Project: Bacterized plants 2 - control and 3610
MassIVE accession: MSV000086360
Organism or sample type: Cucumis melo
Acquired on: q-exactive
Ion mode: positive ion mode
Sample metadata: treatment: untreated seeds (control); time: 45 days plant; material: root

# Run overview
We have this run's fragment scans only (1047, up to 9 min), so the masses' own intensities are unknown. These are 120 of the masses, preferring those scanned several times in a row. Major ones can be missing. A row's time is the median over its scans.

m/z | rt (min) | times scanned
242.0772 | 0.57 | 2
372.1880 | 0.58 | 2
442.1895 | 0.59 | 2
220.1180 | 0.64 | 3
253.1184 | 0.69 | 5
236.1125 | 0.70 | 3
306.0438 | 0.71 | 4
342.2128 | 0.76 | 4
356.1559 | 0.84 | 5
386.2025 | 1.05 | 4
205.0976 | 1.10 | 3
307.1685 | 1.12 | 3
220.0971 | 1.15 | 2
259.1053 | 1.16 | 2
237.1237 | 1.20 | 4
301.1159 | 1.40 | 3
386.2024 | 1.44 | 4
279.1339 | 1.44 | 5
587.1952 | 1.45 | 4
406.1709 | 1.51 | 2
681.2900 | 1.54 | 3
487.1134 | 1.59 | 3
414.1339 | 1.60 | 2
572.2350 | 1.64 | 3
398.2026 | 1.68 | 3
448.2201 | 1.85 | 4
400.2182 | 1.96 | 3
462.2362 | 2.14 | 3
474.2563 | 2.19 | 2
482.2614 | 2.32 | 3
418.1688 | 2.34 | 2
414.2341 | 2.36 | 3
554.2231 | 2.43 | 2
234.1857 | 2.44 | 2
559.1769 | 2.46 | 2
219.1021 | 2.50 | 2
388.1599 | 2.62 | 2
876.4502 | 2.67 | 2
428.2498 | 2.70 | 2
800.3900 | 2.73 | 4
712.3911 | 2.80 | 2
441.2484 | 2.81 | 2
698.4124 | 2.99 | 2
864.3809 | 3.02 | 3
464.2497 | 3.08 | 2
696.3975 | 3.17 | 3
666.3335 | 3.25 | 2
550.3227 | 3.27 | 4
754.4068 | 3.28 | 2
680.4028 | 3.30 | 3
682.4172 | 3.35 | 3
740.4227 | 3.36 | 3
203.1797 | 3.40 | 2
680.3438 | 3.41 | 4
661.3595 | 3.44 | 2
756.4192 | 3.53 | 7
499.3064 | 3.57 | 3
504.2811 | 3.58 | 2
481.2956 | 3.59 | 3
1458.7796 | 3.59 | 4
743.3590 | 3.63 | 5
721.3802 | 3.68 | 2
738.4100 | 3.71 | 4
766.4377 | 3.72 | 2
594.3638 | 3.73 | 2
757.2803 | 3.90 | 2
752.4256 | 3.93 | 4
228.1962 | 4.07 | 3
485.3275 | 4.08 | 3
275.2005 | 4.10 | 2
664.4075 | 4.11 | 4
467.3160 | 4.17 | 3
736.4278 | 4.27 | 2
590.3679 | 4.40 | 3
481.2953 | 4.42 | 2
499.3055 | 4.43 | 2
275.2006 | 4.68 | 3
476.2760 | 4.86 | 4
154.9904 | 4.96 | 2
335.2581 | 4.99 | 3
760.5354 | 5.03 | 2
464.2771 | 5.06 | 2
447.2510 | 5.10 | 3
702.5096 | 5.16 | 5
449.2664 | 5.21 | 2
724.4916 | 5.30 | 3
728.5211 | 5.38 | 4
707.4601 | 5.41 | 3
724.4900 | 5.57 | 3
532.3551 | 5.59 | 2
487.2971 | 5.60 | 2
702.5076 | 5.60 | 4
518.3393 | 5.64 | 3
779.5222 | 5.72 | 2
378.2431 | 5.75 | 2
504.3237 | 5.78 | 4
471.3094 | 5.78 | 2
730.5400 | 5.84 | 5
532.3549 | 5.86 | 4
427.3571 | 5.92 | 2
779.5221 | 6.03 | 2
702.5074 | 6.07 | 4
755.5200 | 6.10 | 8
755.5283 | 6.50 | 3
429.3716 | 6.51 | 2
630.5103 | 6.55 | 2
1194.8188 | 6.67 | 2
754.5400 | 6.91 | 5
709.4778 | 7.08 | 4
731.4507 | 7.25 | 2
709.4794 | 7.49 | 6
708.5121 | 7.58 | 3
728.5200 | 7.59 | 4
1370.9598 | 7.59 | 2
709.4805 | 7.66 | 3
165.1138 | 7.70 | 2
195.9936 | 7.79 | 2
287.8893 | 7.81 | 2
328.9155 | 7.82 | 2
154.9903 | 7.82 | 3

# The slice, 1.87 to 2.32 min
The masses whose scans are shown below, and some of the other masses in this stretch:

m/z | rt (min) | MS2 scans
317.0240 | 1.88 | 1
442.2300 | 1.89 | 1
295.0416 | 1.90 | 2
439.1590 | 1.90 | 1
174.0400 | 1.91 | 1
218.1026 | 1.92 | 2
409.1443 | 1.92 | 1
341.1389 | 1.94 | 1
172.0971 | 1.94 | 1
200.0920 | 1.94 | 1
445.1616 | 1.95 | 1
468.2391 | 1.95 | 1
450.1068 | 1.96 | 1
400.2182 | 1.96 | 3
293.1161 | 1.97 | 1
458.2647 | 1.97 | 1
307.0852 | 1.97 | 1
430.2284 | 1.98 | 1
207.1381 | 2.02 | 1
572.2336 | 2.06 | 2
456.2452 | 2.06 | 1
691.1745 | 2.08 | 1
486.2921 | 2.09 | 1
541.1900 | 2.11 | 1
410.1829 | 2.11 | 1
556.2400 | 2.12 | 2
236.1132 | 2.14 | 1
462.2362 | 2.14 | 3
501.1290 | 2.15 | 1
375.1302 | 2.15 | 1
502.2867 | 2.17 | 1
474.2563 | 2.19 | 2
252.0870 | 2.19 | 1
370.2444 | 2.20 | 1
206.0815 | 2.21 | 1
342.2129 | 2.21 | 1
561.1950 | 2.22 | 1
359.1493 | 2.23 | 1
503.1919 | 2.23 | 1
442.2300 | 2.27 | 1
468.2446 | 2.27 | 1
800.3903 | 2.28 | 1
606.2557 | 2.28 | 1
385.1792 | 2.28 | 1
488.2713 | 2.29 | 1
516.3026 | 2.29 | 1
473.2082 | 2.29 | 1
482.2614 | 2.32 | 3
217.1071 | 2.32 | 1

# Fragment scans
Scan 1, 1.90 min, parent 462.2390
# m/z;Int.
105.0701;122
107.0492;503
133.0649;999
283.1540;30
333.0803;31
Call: Fragments with one fitting formula: 107.0492 C7H7O+, 105.0701 C8H9+. Formula: undetermined. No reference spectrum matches.

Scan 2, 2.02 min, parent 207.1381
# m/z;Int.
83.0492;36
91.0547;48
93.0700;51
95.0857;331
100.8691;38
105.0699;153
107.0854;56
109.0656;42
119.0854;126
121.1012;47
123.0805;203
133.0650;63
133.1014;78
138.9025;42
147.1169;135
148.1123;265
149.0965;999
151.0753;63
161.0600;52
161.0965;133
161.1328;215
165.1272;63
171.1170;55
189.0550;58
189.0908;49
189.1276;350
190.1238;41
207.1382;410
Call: The ion is C13H19O2+. (p = 1.00).
Peaks: 91.0547 C7H7+ (loss of C6H12O2) | 93.0700 C7H9+ (loss of C6H10O2) | 95.0857 C7H11+ (loss of C6H8O2) | 105.0699 C8H9+ (loss of C5H10O2) | 107.0854 C8H11+ (loss of C5H8O2) | 109.0656 C7H9O+ (loss of C6H10O) | 119.0854 C9H11+ (loss of C4H8O2) | 121.1012 C9H13+ (loss of C4H6O2) | 123.0805 C8H11O+ (loss of C5H8O) | 133.0650 C9H9O+ (loss of C4H10O) | 133.1014 C10H13+ (loss of C3H6O2) | 147.1169 C11H15+ (loss of C2H4O2) | 149.0965 C10H13O+ (loss of C3H6O) | 151.0753 C9H11O2+ (loss of C4H8) | 161.0965 C11H13O+ (loss of C2H6O) | 161.1328 C12H17+ (loss of CH2O2) | 165.1272 C11H17O+ (loss of C2H2O) | 171.1170 C13H15+ (loss of 2 H2O) | 189.1276 C13H17O+ (loss of H2O) | 207.1382 C13H19O2+ (precursor)

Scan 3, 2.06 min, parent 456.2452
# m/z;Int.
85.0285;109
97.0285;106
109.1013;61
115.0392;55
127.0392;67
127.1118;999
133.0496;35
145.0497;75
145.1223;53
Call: Ion C19H38NO11+, likely [M+NH4]+ of C19H34O11; structure open. (p = 0.93).
Peaks: 85.0285 C4H5O2+ | 97.0285 C5H5O2+ | 109.1013 C8H13+ | 115.0392 C5H7O3+ | 127.0392 C6H7O3+ | 127.1118 C8H15O+ | 145.0497 C6H9O4+ | 145.1223 C8H17O2+

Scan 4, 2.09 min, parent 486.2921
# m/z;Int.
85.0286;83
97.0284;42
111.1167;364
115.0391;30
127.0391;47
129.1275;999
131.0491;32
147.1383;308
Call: Ion C21H44NO11+, likely [M+NH4]+ of C21H40O11; structure open. (p = 0.88).
Peaks: 85.0286 C4H5O2+ | 97.0284 C5H5O2+ | 111.1167 C8H15+ | 127.0391 C6H7O3+ | 129.1275 C8H17O+ | 147.1383 C8H19O2+

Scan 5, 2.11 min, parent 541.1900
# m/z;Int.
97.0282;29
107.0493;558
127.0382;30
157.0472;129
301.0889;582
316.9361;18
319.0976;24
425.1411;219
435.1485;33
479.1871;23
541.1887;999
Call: Ion C23H34NaO13+, likely [M+Na]+ of C23H34O13; structure open. (p = 0.99).
Peaks: 97.0282 C5H5O2+ | 107.0493 C7H7O+ | 127.0382 C6H7O3+ | 157.0472 C5H10NaO4+ | 301.0889 C11H18NaO8+ | 425.1411 C18H26NaO10+ (loss of C5H8O3) | 541.1887 C23H34NaO13+ (precursor)

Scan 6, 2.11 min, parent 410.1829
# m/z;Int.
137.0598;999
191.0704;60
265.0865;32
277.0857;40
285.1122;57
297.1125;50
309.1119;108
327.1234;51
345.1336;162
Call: Ion C20H28NO8+, likely [M+NH4]+ of C20H24O8; structure open. (p = 0.95).
Peaks: 137.0598 C8H9O2+ | 191.0704 C11H11O3+ | 285.1122 C17H17O4+ | 297.1125 C18H17O4+ | 309.1119 C19H17O4+ | 327.1234 C19H19O5+ | 345.1336 C19H21O6+
Chance of each structure for C20H24O8 [M+NH4]+: Massoniresinol, COc1cc(CC2(O)COC(c3ccc(O)c(OC)c3)C2(O)CO)ccc1O (0.09) | COc1cc(C2Oc3c(OC)cc(C(O)C(O)CO)cc3C2CO)ccc1O (0.06) | none of these (0.85)

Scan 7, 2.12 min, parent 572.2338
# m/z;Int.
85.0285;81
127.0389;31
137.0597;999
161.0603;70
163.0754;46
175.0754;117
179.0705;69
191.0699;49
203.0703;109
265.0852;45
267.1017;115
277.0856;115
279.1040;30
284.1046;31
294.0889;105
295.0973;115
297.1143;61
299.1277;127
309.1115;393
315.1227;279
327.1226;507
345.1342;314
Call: Ion C26H38NO13+, likely [M+NH4]+ of C26H34O13; structure open. (p = 0.97).
Peaks: 85.0285 C4H5O2+ | 137.0597 C8H9O2+ | 161.0603 C10H9O2+ | 163.0754 C10H11O2+ | 175.0754 C11H11O2+ | 179.0705 C10H11O3+ | 191.0699 C11H11O3+ | 203.0703 C12H11O3+ | 265.0852 C17H13O3+ | 267.1017 C17H15O3+ | 277.0856 C18H13O3+ | 294.0889 C18H14O4+• | 295.0973 C18H15O4+ | 299.1277 C18H19O4+ | 309.1115 C19H17O4+ | 315.1227 C18H19O5+ | 345.1342 C19H21O6+
Chance of each structure for C26H34O13 [M+NH4]+: COc1cc(C2OCC(O)(Cc3ccc(OC4OC(CO)C(O)C(O)C4O)c(OC)c3)C2(O)CO)ccc1O (0.06) | COc1cc(CC2(O)COC(c3ccc(OC4OC(CO)C(O)C(O)C4O)c(OC)c3)C2(O)CO)ccc1O (0.04) | none of these (0.90)

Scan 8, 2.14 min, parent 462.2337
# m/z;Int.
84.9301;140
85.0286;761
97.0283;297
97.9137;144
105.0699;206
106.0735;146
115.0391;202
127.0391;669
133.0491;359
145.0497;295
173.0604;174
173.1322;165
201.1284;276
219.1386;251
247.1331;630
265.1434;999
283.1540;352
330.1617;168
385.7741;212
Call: Ion C21H36NO10+, likely [M+NH4]+ of C21H32O10; structure open. (p = 0.95).
Peaks: 85.0286 C4H5O2+ | 97.0283 C5H5O2+ | 105.0699 C8H9+ | 115.0391 C5H7O3+ | 127.0391 C6H7O3+ | 133.0491 C5H9O4+ | 145.0497 C6H9O4+ | 173.0604 C11H9O2+ | 173.1322 C13H17+ | 201.1284 C14H17O+ | 219.1386 C14H19O2+ | 247.1331 C15H19O3+ | 265.1434 C15H21O4+ (loss of C6H15NO6) | 283.1540 C15H23O5+ (loss of C6H13NO5)

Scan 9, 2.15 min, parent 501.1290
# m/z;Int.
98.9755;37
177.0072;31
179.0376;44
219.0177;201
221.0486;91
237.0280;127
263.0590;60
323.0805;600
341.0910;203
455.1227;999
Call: Precursor loses CH2O2 to 455.1227. Formula candidates: C19H25N4O10S+ 0.40. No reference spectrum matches.

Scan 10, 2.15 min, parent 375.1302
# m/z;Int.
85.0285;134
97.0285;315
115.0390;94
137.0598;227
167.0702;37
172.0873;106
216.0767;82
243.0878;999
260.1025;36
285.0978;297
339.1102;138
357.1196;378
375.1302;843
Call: Ion C17H19N4O6+, likely [M+H]+ of C17H18N4O6; structure open. (p = 0.99). Likely class: Pteridines and derivatives.
Peaks: 85.0285 C4H5O2+ | 97.0285 C5H5O2+ | 115.0390 C5H7O3+ | 137.0598 C8H9O2+ | 172.0873 C10H10N3+ | 216.0767 C11H10N3O2+ (loss of C6H9NO4) | 243.0878 C12H11N4O2+ (loss of C5H8O4) | 285.0978 C14H13N4O3+ (loss of C3H6O3) | 339.1102 C17H15N4O4+ (loss of 2 H2O) | 357.1196 C17H17N4O5+ (loss of H2O) | 375.1302 C17H19N4O6+ (precursor)

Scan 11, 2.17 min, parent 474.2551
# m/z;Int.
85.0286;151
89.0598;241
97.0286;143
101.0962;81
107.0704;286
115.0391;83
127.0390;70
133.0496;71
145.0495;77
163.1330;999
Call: Ion C19H40NO12+, likely [M+NH4]+ of C19H36O12; structure open. (p = 1.00).
Peaks: 85.0286 C4H5O2+ | 89.0598 C4H9O2+ | 97.0286 C5H5O2+ | 101.0962 C6H13O+ | 107.0704 C4H11O3+ | 115.0391 C5H7O3+ | 127.0390 C6H7O3+ | 133.0496 C5H9O4+ | 145.0495 C6H9O4+ | 163.1330 C8H19O3+

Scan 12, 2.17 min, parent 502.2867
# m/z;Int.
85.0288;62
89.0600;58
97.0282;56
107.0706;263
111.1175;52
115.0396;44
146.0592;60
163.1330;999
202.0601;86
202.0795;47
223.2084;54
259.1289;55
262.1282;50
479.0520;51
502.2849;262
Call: Best ion formula, uncertain: C21H44NO12+. (p = 0.68).
Peaks: 85.0288 C4H5O2+ | 89.0600 C4H9O2+ | 97.0282 C5H5O2+ | 107.0706 C4H11O3+ | 111.1175 C8H15+ | 115.0396 C5H7O3+ | 163.1330 C8H19O3+ | 262.1282 C11H20NO6+ | 502.2849 C21H44NO12+ (precursor)

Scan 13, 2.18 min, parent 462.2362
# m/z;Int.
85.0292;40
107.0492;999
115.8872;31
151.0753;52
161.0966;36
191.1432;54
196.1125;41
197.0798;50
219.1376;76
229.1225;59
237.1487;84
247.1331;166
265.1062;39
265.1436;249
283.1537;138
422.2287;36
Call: Ion C21H36NO10+, likely [M+NH4]+ of C21H32O10; structure open. A better scan would help confirm this. (p = 0.86).
Peaks: 107.0492 C7H7O+ | 151.0753 C9H11O2+ | 191.1432 C13H19O+ | 196.1125 C14H14N+ | 219.1376 C14H19O2+ | 229.1225 C15H17O2+ | 237.1487 C14H21O3+ | 247.1331 C15H19O3+ | 265.1436 C15H21O4+ (loss of C6H15NO6) | 283.1537 C15H23O5+ (loss of C6H13NO5)

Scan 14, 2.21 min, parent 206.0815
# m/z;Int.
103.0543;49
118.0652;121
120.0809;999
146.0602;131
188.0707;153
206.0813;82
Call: The ion is C11H12NO3+. May be an in-source fragment. (p = 1.00).
Peaks: 103.0543 C8H7+ (loss of C3H5NO3) | 118.0652 C8H8N+ (loss of C3H4O3) | 120.0809 C8H10N+ (loss of C3H2O3) | 146.0602 C9H8NO+ (loss of C2H4O2) | 188.0707 C11H10NO2+ (loss of H2O) | 206.0813 C11H12NO3+ (precursor)

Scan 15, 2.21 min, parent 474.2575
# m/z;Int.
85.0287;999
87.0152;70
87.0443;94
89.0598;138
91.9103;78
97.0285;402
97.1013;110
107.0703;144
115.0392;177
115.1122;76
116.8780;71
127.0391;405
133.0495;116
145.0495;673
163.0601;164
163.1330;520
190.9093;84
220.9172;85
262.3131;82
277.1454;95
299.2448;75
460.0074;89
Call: Ion C19H40NO12+, likely [M+NH4]+ of C19H36O12; structure open. (p = 0.88). Likely class: Organooxygen compounds. A better scan would help confirm this.
Peaks: 85.0287 C4H5O2+ | 87.0443 C4H7O2+ | 89.0598 C4H9O2+ | 97.0285 C5H5O2+ | 97.1013 C7H13+ | 107.0703 C4H11O3+ | 115.0392 C5H7O3+ | 115.1122 C7H15O+ | 127.0391 C6H7O3+ | 133.0495 C5H9O4+ | 145.0495 C6H9O4+ | 163.0601 C6H11O5+ | 163.1330 C8H19O3+

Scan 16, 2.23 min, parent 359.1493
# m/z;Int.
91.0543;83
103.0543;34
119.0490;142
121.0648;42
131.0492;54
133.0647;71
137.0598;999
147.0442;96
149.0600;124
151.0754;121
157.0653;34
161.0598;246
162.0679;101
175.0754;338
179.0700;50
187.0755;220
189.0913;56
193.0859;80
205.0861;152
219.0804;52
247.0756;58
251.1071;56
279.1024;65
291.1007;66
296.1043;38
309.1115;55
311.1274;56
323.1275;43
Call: The ion is C20H23O6+. (p = 1.00).
Peaks: 91.0543 C7H7+ | 119.0490 C8H7O+ | 121.0648 C8H9O+ | 131.0492 C9H7O+ | 133.0647 C9H9O+ | 137.0598 C8H9O2+ | 147.0442 C9H7O2+ | 149.0600 C9H9O2+ | 151.0754 C9H11O2+ | 161.0598 C10H9O2+ (loss of C10H14O4) | 162.0679 C10H10O2+• | 175.0754 C11H11O2+ (loss of C9H12O4) | 179.0700 C10H11O3+ (loss of C10H12O3) | 187.0755 C12H11O2+ (loss of C8H12O4) | 189.0913 C12H13O2+ (loss of C8H10O4) | 193.0859 C11H13O3+ (loss of C9H10O3) | 205.0861 C12H13O3+ (loss of C8H10O3) | 247.0756 C17H11O2+ | 251.1071 C17H15O2+ (loss of C3H8O4) | 279.1024 C18H15O3+ | 291.1007 C19H15O3+ | 309.1115 C19H17O4+ | 311.1274 C19H19O4+ (loss of CH4O2) | 323.1275 C20H19O4+ (loss of 2 H2O)

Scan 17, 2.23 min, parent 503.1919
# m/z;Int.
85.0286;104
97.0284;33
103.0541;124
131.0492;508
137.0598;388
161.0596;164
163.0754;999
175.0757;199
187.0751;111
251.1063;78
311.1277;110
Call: The ion is C26H31O10+. (p = 0.99).
Peaks: 85.0286 C4H5O2+ | 103.0541 C8H7+ | 131.0492 C9H7O+ | 137.0598 C8H9O2+ | 161.0596 C10H9O2+ | 163.0754 C10H11O2+ | 175.0757 C11H11O2+ | 187.0751 C12H11O2+ | 251.1063 C17H15O2+ | 311.1277 C19H19O4+ (loss of C7H12O6)

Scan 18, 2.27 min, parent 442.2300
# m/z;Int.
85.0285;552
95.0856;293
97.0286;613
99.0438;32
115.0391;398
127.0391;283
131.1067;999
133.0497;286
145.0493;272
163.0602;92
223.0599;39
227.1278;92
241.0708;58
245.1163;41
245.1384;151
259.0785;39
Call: Ion C18H36NO11+, likely [M+NH4]+ of C18H32O11; structure open. (p = 1.00). Likely class: Fatty Acyls.
Peaks: 85.0285 C4H5O2+ | 95.0856 C7H11+ | 97.0286 C5H5O2+ | 115.0391 C5H7O3+ | 127.0391 C6H7O3+ | 131.1067 C7H15O2+ | 133.0497 C5H9O4+ | 145.0493 C6H9O4+ | 163.0602 C6H11O5+ | 227.1278 C12H19O4+ | 241.0708 C11H13O6+ | 245.1384 C12H21O5+ (loss of C6H15NO6)

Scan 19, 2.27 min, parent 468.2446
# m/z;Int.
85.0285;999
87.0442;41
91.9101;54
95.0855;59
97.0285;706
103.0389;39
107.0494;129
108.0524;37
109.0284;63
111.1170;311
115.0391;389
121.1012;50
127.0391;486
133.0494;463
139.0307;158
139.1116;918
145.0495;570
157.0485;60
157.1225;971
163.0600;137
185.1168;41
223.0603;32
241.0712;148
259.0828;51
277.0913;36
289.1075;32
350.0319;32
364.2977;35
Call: Ion C20H38NO11+, likely [M+NH4]+ of C20H34O11; structure open. (p = 0.98).
Peaks: 85.0285 C4H5O2+ | 87.0442 C4H7O2+ | 95.0855 C7H11+ | 97.0285 C5H5O2+ | 107.0494 C7H7O+ | 109.0284 C6H5O2+ | 111.1170 C8H15+ | 115.0391 C5H7O3+ | 121.1012 C9H13+ | 127.0391 C6H7O3+ | 133.0494 C5H9O4+ | 139.1116 C9H15O+ | 145.0495 C6H9O4+ | 157.1225 C9H17O2+ | 163.0600 C6H11O5+ | 185.1168 C10H17O3+ | 241.0712 C11H13O6+

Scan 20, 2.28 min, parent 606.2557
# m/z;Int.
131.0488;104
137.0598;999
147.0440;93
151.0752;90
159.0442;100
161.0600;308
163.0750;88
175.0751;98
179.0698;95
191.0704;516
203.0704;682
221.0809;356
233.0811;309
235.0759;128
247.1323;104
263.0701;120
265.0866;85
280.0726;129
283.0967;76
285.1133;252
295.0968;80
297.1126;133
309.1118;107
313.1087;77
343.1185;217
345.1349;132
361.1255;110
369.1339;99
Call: Ion C30H40NO12+, likely [M+NH4]+ of C30H36O12; structure open. (p = 0.98).
Peaks: 131.0488 C9H7O+ | 137.0598 C8H9O2+ | 147.0440 C9H7O2+ | 151.0752 C9H11O2+ | 159.0442 C10H7O2+ | 161.0600 C10H9O2+ | 163.0750 C10H11O2+ | 175.0751 C11H11O2+ | 179.0698 C10H11O3+ | 191.0704 C11H11O3+ | 203.0704 C12H11O3+ | 221.0809 C12H13O4+ | 233.0811 C13H13O4+ | 235.0759 C16H11O2+ | 247.1323 C15H19O3+ | 263.0701 C17H11O3+ | 265.0866 C17H13O3+ | 280.0726 C17H12O4+• | 283.0967 C17H15O4+ | 285.1133 C17H17O4+ | 295.0968 C18H15O4+ | 297.1126 C18H17O4+ | 309.1118 C19H17O4+ | 313.1087 C18H17O5+ | 343.1185 C19H19O6+ | 345.1349 C19H21O6+ | 369.1339 C21H21O6+

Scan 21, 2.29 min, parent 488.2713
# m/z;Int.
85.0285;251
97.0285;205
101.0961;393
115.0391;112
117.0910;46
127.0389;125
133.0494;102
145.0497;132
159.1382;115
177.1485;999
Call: Best ion formula, uncertain: C20H42NO12+. (p = 0.70).
Peaks: 85.0285 C4H5O2+ | 97.0285 C5H5O2+ | 101.0961 C6H13O+ | 115.0391 C5H7O3+ | 117.0910 C6H13O2+ | 127.0389 C6H7O3+ | 133.0494 C5H9O4+ | 145.0497 C6H9O4+ | 159.1382 C9H19O2+ | 177.1485 C9H21O3+

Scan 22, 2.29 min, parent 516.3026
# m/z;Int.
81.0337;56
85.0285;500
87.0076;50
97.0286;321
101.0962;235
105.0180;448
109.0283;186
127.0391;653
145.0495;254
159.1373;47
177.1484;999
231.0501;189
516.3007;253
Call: Ion C22H46NO12+, likely [M+NH4]+ of C22H42O12; structure open. (p = 0.94).
Peaks: 81.0337 C5H5O+ | 85.0285 C4H5O2+ | 87.0076 C3H3O3+ | 97.0286 C5H5O2+ | 101.0962 C6H13O+ | 105.0180 C3H5O4+ | 109.0283 C6H5O2+ | 127.0391 C6H7O3+ | 145.0495 C6H9O4+ | 159.1373 C9H19O2+ | 177.1484 C9H21O3+ | 231.0501 C9H11O7+ | 516.3007 C22H46NO12+ (precursor)

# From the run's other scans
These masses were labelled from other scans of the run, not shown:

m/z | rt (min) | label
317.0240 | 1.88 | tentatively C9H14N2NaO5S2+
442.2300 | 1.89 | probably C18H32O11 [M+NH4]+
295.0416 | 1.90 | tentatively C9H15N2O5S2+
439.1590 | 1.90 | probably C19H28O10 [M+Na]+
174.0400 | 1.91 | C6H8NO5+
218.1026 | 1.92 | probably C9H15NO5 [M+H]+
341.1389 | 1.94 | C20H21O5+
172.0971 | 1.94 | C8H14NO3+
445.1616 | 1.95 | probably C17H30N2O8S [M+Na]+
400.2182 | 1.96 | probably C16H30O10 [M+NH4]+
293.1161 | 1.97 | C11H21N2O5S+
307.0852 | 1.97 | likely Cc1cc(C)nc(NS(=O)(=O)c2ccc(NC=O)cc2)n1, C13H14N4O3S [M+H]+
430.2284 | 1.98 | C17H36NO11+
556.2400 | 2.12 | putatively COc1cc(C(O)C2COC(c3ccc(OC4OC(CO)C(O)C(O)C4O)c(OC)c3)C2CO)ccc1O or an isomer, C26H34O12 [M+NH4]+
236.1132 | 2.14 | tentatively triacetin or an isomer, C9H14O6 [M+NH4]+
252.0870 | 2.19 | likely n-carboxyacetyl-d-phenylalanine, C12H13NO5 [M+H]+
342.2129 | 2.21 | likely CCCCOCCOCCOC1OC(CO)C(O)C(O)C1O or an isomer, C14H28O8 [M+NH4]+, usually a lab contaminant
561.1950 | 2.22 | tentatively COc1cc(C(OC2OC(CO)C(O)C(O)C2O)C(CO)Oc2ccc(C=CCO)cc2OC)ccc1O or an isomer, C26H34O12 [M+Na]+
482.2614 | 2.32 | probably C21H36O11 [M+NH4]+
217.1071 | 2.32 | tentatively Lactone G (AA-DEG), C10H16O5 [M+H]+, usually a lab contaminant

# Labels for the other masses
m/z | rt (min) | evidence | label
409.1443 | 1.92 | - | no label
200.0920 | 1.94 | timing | probably [M+H-H2O]+ of the molecule that gives 218.1026 (C9H15NO5)
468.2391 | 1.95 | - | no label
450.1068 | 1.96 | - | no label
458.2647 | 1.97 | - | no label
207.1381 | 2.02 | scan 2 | C13H19O2+
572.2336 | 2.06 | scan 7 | probably C26H34O13 [M+NH4]+
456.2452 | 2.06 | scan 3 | probably C19H34O11 [M+NH4]+
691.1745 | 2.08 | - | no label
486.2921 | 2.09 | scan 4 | probably C21H40O11 [M+NH4]+
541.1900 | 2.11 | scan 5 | probably C23H34O13 [M+Na]+
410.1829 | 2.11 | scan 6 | probably C20H24O8 [M+NH4]+
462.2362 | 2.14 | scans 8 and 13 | probably C21H32O10 [M+NH4]+
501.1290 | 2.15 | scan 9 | no label
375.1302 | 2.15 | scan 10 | probably C17H18N4O6 [M+H]+
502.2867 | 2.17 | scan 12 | tentatively C21H44NO12+
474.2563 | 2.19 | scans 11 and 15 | probably C19H36O12 [M+NH4]+
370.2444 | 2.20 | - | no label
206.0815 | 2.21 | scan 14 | C11H12NO3+
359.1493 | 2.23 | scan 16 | C20H23O6+
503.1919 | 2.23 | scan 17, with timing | C26H31O10+, though it may just be [M+K]+ of the molecule that gives 482.2614 (C21H36O11)
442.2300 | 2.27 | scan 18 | probably C18H32O11 [M+NH4]+
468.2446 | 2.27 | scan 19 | probably C20H34O11 [M+NH4]+
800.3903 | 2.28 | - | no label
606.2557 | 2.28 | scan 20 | probably C30H36O12 [M+NH4]+
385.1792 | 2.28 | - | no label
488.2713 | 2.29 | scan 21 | tentatively C20H42NO12+
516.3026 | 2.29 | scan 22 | probably C22H42O12 [M+NH4]+
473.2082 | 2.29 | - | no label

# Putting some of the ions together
- At 1.92 min, 2 masses probably come from one molecule, C9H15NO5: 218.1026 [M+H]+ and 200.0920 [M+H-H2O]+.